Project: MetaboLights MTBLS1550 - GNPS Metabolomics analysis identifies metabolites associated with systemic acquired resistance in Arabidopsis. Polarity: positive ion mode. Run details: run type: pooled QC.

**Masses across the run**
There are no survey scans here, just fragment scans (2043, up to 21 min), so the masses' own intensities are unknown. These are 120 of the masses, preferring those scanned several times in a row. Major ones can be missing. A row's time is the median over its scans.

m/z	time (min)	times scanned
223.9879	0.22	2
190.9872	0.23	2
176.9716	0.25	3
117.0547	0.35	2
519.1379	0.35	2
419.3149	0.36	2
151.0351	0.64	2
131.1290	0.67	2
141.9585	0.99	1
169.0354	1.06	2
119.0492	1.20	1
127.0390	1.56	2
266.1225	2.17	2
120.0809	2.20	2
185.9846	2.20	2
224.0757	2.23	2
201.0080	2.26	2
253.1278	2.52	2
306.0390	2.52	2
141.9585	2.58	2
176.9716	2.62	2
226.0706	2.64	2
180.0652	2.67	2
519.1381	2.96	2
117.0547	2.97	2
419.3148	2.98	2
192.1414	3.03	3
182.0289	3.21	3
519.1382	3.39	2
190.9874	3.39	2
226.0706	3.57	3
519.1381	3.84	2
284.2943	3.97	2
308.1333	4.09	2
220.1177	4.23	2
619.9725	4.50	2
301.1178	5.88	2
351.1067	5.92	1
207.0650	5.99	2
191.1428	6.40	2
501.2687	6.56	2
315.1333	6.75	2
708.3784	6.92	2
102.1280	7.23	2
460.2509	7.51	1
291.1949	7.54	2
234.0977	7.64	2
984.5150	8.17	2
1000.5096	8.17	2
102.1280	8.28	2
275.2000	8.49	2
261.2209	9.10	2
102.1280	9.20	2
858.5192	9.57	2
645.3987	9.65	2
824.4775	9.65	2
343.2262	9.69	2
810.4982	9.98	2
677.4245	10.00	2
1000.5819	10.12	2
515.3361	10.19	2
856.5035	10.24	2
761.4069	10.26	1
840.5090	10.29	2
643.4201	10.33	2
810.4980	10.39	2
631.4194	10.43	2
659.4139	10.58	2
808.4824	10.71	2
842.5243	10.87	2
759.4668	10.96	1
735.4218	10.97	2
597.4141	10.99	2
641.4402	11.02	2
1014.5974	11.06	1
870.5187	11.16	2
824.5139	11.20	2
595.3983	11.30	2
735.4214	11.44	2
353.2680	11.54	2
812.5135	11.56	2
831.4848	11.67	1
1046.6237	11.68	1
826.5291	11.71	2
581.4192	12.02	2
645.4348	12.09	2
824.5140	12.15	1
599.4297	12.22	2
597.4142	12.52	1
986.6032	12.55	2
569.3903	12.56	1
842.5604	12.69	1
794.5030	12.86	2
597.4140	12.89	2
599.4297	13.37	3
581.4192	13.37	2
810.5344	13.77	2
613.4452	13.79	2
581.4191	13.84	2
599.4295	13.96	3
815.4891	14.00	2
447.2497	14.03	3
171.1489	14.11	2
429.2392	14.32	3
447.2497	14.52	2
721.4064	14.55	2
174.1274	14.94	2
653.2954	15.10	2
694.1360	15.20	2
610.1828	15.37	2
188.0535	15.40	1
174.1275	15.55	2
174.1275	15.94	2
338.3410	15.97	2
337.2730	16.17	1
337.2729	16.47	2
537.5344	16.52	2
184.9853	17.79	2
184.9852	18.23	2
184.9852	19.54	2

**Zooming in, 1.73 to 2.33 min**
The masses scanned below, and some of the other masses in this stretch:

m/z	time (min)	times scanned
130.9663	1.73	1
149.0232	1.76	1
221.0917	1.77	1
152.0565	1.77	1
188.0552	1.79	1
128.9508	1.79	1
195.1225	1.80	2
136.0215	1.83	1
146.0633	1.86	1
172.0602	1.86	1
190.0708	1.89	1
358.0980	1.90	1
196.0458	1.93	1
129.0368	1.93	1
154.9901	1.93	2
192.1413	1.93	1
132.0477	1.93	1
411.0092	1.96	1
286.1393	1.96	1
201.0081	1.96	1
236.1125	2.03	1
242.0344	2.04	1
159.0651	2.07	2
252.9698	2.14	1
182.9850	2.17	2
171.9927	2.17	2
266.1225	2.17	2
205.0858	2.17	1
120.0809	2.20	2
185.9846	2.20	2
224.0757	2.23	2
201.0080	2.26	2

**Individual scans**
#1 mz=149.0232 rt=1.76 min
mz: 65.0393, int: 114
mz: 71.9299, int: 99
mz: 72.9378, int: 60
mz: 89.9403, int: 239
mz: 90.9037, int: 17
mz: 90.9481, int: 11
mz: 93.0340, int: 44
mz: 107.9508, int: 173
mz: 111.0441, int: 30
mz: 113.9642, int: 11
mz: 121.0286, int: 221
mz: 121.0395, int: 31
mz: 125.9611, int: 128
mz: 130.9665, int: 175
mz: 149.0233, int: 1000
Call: Reads as inorganic or metal-containing ion. Confidence 0.80.

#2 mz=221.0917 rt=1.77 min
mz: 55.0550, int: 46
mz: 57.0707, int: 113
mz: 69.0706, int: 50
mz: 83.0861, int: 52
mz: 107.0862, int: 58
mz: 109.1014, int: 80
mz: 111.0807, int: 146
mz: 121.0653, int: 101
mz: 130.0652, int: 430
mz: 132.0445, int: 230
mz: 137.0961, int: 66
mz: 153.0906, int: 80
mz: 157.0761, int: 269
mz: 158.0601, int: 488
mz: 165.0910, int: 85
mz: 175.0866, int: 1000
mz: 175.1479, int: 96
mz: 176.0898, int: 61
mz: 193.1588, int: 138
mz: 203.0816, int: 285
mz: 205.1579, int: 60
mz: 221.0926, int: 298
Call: Ion C11H13N2O3+, likely [M+H]+ of C11H12N2O3; structure open. Confidence 0.91.
Peak assignments: m/z 55.0550 C4H7+; m/z 57.0707 C4H9+; m/z 69.0706 C5H9+; m/z 107.0862 C8H11+; m/z 109.1014 C8H13+; m/z 111.0807 C7H11O+; m/z 121.0653 C8H9O+; m/z 130.0652 C9H8N+ loss of C2H5NO3; m/z 132.0445 C8H6NO+ loss of C3H7NO2; m/z 137.0961 C9H13O+ loss of C2N2O2; m/z 153.0906 C9H13O2+ loss of C2N2O; m/z 157.0761 C10H9N2+ loss of CH2O2 + H2O; m/z 158.0601 C10H8NO+ loss of CH5NO2; m/z 165.0910 C10H13O2+ loss of CN2O; m/z 175.0866 C10H11N2O+ loss of CH2O2; m/z 203.0816 C11H11N2O2+ loss of H2O; m/z 221.0926 precursor
Candidates for C11H12N2O3 [M+H]+, with the chance of each: Oxindolylalanine, NC(CC1C(=O)Nc2ccccc21)C(=O)O, p=0.47; something else, p=0.53

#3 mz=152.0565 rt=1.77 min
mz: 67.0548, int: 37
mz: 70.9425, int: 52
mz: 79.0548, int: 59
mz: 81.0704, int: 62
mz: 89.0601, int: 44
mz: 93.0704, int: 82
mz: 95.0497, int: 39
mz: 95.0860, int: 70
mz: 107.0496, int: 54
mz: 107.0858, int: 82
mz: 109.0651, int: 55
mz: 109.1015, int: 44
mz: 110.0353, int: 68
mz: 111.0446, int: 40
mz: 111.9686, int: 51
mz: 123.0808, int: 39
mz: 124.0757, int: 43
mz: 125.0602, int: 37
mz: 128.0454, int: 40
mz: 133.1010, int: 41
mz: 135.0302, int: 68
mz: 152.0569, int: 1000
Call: Best ion formula, uncertain: C5H6N5O+.

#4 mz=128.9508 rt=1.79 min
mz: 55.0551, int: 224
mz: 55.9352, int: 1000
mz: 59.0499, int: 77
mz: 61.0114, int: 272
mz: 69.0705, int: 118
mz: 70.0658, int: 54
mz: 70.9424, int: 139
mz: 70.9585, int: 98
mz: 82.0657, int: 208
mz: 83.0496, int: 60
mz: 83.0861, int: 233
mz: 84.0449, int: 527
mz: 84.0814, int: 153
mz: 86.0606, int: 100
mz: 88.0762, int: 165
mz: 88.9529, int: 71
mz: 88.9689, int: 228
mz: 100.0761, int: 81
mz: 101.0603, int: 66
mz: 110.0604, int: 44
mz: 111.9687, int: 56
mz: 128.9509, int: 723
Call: Unassigned.

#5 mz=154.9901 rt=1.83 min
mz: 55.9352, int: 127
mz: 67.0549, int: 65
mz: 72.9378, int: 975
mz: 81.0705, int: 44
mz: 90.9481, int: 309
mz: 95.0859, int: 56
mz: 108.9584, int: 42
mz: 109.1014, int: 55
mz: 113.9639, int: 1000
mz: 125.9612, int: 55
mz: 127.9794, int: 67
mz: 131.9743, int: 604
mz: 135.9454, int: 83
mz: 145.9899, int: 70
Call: Reads as inorganic or metal-containing ion. Confidence 0.80.

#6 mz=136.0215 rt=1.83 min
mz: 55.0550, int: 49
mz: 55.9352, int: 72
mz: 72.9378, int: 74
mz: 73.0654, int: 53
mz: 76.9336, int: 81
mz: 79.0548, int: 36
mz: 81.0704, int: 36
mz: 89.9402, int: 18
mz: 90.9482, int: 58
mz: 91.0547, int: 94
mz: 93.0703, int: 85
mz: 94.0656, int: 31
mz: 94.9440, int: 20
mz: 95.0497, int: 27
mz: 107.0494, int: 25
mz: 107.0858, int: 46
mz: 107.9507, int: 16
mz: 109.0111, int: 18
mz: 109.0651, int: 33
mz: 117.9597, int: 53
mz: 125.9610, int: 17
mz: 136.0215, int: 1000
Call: Reads as inorganic or metal-containing ion. A better scan would help confirm this. Confidence 0.78.

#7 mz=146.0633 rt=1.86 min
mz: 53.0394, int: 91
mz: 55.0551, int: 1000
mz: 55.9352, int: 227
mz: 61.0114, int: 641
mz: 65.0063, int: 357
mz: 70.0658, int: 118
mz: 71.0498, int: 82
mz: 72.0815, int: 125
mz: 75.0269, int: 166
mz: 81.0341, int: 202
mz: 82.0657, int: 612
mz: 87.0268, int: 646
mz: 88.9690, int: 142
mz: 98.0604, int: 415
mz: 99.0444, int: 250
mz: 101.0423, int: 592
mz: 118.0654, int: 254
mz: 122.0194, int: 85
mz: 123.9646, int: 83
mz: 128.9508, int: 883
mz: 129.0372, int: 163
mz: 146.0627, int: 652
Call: [M+H]+ of C6H11NOS; a weak lead is 5-methylsulfinylpentyl nitrile, C[S+]([O-])CCCCC#N or something close to it. Confidence 0.50.
Peak assignments: m/z 53.0394 C4H5+ loss of C2H7NOS; m/z 55.0551 C4H7+ loss of C2H5NOS; m/z 61.0114 C2H5S+ loss of C4H7NO; m/z 65.0063 CH5OS+ loss of C5H7N; m/z 70.0658 C4H8N+ loss of C2H4OS; m/z 71.0498 C4H7O+ loss of C2H5NS; m/z 72.0815 C4H10N+ loss of C2H2OS; m/z 75.0269 C3H7S+ loss of C3H5NO; m/z 81.0341 C5H5O+; m/z 82.0657 C5H8N+ loss of CH4OS; m/z 87.0268 C4H7S+ loss of C2H5NO; m/z 98.0604 C5H8NO+ loss of CH4S; m/z 101.0423 C5H9S+ loss of CH3NO; m/z 129.0372 C6H9OS+ loss of NH3; m/z 146.0627 precursor
Candidates for C6H11NOS [M+H]+, with the chance of each: 5-methylsulfinylpentyl nitrile, C[S+]([O-])CCCCC#N, p=0.24; CSCCCCC#[N+][O-] (in silico), p=0.03; something else, p=0.73

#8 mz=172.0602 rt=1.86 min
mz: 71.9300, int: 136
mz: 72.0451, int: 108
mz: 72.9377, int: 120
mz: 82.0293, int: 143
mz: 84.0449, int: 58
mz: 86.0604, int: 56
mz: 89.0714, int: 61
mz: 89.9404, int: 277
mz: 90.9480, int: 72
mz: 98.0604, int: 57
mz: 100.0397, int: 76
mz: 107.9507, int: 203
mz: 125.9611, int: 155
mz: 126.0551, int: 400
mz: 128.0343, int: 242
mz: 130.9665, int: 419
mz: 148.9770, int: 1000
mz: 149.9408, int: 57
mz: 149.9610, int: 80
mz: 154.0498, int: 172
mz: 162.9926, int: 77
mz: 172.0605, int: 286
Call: Best ion formula, uncertain: C7H10NO4+. Much of the strong signal is not assigned to this ion.

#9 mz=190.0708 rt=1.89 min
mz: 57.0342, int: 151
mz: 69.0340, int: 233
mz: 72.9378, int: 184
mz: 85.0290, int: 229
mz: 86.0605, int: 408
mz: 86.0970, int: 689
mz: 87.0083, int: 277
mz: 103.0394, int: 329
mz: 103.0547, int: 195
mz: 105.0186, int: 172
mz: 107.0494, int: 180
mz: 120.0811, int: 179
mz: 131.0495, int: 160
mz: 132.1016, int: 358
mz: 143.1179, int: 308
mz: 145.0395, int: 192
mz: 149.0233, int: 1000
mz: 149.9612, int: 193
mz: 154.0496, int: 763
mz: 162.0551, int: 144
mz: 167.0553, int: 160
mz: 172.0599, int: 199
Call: Ion C7H12NO5+, likely [M+H]+ of C7H11NO5; structure open. Confidence 0.76.
Peak assignments: m/z 57.0342 C3H5O+; m/z 69.0340 C4H5O+; m/z 85.0290 C4H5O2+; m/z 86.0605 C4H8NO+; m/z 87.0083 C3H3O3+; m/z 103.0394 C4H7O3+ loss of C3H5NO2; m/z 105.0186 C3H5O4+ loss of C4H7NO; m/z 154.0496 C7H8NO3+ loss of 2 H2O; m/z 172.0599 C7H10NO4+ loss of H2O

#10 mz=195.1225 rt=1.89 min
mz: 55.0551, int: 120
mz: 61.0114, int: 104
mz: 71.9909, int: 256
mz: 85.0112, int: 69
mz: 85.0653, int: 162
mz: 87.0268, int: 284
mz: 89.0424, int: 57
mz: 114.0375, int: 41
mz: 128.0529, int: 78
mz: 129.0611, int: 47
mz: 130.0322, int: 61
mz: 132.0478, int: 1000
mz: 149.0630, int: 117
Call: Best ion formula, uncertain: C8H19O5+. Much of the strong signal is not assigned to this ion.

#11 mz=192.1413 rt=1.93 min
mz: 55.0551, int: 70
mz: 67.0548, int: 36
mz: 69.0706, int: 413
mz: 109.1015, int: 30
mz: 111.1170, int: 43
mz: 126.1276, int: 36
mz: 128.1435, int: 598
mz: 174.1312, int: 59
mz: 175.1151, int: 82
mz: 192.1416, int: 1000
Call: [M+H]+ of C9H21NOS; a weak lead is 8-aminooctyl-methyl-oxidosulfanium, C[S+]([O-])CCCCCCCCN or something close to it. Confidence 0.50.
Peak assignments: m/z 55.0551 C4H7+; m/z 67.0548 C5H7+; m/z 69.0706 C5H9+; m/z 109.1015 C8H13+; m/z 111.1170 C8H15+; m/z 126.1276 C8H16N+; m/z 128.1435 C8H18N+ loss of CH4OS; m/z 174.1312 C9H20NS+ loss of H2O; m/z 175.1151 C9H19OS+ loss of NH3; m/z 192.1416 precursor
Candidates for C9H21NOS [M+H]+, with the chance of each: 8-aminooctyl-methyl-oxidosulfanium, C[S+]([O-])CCCCCCCCN, p=0.45; something else, p=0.55

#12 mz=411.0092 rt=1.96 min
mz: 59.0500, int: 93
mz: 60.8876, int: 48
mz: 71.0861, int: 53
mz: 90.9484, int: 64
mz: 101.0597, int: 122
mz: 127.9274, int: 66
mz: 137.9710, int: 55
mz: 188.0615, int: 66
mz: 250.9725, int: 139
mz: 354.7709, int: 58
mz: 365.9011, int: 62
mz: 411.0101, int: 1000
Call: Reads as inorganic or metal-containing ion. Confidence 0.65.

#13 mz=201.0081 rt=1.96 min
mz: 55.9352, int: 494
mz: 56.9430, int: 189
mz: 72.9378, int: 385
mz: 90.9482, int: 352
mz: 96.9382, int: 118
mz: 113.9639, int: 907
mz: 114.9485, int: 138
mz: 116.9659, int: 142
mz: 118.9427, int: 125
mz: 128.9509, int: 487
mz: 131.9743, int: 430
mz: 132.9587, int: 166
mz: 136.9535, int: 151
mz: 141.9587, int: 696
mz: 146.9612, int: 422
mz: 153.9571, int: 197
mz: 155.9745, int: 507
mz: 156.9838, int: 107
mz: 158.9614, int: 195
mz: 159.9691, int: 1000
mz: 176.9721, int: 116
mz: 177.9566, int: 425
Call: Reads as inorganic or metal-containing ion. Confidence 0.80.

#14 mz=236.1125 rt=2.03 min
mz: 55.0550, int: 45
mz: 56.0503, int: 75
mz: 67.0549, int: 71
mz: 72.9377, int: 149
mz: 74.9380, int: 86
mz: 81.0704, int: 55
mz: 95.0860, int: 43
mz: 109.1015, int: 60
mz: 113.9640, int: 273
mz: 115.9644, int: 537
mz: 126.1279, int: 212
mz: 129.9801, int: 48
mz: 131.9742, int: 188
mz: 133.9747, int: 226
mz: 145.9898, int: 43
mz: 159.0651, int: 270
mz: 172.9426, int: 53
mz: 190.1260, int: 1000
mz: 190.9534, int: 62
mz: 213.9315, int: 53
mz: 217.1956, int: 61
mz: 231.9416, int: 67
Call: Composition C9H18NO6+; not identified further. A better scan would help confirm this. Much of the strong signal is not assigned to this ion.

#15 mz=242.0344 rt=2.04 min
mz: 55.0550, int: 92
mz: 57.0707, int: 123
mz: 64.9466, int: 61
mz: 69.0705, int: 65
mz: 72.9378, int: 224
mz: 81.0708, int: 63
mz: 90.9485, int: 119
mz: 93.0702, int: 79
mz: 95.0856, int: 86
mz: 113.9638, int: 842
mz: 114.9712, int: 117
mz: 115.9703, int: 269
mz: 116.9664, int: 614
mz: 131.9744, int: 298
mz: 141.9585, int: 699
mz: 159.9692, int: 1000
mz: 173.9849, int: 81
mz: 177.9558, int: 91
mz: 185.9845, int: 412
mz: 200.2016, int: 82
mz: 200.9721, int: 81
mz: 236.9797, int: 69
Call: Reads as inorganic or metal-containing ion. Confidence 0.80.

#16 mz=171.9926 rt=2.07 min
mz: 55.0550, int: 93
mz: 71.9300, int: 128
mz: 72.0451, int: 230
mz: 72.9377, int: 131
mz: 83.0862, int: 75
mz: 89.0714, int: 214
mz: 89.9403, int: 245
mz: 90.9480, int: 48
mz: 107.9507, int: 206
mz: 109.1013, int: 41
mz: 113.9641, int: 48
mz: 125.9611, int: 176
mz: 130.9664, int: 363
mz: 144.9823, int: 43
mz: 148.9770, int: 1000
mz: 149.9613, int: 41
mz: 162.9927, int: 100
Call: Reads as inorganic or metal-containing ion. Confidence 0.80.

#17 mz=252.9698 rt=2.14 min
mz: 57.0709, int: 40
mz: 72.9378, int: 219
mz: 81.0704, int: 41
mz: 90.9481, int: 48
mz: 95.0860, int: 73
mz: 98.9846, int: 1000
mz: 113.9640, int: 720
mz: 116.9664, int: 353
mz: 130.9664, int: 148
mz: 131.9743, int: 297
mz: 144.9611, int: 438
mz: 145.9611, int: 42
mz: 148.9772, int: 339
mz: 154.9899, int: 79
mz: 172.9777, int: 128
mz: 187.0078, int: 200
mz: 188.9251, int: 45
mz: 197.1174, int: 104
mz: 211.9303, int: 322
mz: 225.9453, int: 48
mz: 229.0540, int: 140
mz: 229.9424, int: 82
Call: Reads as inorganic or metal-containing ion. Confidence 0.80.

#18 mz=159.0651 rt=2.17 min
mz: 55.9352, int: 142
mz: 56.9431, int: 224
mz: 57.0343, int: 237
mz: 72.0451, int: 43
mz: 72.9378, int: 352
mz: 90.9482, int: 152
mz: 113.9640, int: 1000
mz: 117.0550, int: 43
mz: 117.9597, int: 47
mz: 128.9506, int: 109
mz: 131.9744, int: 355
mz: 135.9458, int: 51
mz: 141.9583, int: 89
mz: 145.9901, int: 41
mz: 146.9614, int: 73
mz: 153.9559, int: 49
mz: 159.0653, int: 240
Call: Composition C7H11O4+; not identified further. Possibly formed in the source. Much of the strong signal is not assigned to this ion.

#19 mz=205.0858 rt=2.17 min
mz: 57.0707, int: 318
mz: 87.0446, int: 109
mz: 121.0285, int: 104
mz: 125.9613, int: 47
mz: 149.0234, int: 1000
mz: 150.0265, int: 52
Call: Likely Monobutyl phthalate, CCCCOC(=O)c1ccccc1C(=O)O or a close isomer (C12H14O4, [M+H-H2O]+). Confidence 0.80.
Peak assignments: m/z 57.0707 C4H9+; m/z 87.0446 C4H7O2+; m/z 121.0285 C7H5O2+ loss of C5H8O; m/z 149.0234 C8H5O3+ loss of C4H8
Candidates for C12H14O4 [M+H-H2O]+, with the chance of each: Monobutyl phthalate, CCCCOC(=O)c1ccccc1C(=O)O, p=0.33; something else, p=0.67

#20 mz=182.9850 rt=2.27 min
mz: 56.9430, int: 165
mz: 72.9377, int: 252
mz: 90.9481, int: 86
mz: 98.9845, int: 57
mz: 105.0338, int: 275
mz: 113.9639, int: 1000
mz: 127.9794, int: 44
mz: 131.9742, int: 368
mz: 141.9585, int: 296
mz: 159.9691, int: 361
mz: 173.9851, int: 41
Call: Reads as inorganic or metal-containing ion. Confidence 0.80.

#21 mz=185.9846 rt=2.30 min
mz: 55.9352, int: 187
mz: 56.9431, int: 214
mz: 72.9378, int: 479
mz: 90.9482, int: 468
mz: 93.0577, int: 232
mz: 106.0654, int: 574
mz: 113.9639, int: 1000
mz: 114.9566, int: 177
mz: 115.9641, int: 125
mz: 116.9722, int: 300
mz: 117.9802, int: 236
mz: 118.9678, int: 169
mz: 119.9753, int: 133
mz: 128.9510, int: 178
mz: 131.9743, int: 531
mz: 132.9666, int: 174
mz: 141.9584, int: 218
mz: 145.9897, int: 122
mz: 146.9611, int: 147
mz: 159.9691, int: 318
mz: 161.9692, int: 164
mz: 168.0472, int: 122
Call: Reads as inorganic or metal-containing ion. Confidence 0.80.

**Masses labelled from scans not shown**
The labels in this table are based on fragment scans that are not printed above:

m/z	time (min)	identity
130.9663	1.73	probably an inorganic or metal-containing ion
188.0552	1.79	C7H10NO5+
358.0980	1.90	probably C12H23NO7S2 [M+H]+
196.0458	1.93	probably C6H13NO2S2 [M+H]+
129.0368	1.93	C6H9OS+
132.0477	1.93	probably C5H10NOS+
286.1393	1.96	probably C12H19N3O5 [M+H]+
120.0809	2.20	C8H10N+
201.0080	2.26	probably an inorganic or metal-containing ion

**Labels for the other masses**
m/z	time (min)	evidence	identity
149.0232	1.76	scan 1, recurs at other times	probably an inorganic or metal-containing ion (perhaps background, or a peak's tail)
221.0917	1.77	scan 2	probably C11H12N2O3 [M+H]+
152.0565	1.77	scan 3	tentatively C5H6N5O+
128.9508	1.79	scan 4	unknown
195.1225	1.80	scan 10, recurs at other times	tentatively C8H19O5+ (the spectrum may be mixed) (perhaps background, or a peak's tail)
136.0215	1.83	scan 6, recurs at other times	probably an inorganic or metal-containing ion (perhaps background, or a peak's tail)
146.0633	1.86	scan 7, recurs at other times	tentatively 5-methylsulfinylpentyl nitrile or an isomer, C6H11NOS [M+H]+ (perhaps background, or a peak's tail)
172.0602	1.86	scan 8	tentatively C7H10NO4+ (the spectrum may be mixed)
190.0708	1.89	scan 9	probably C7H11NO5 [M+H]+
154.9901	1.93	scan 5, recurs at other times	probably an inorganic or metal-containing ion (perhaps background, or a peak's tail)
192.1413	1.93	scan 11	tentatively 8-aminooctyl-methyl-oxidosulfanium or an isomer, C9H21NOS [M+H]+
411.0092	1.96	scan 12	probably an inorganic or metal-containing ion
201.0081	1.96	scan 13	probably an inorganic or metal-containing ion
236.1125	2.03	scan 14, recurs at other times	probably C9H18NO6+ (the spectrum may be mixed) (perhaps background, or a peak's tail)
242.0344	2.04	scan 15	probably an inorganic or metal-containing ion
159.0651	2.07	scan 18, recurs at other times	probably C7H11O4+ (the spectrum may be mixed) (perhaps background, or a peak's tail)
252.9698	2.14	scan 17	probably an inorganic or metal-containing ion
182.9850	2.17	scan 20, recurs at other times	probably an inorganic or metal-containing ion (perhaps background, or a peak's tail)
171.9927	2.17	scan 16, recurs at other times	probably an inorganic or metal-containing ion (perhaps background, or a peak's tail)
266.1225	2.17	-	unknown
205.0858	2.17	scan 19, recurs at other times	likely Monobutyl phthalate or an isomer, C12H14O4 [M+H-H2O]+, usually a lab contaminant (perhaps background, or a peak's tail)
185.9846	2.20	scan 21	probably an inorganic or metal-containing ion
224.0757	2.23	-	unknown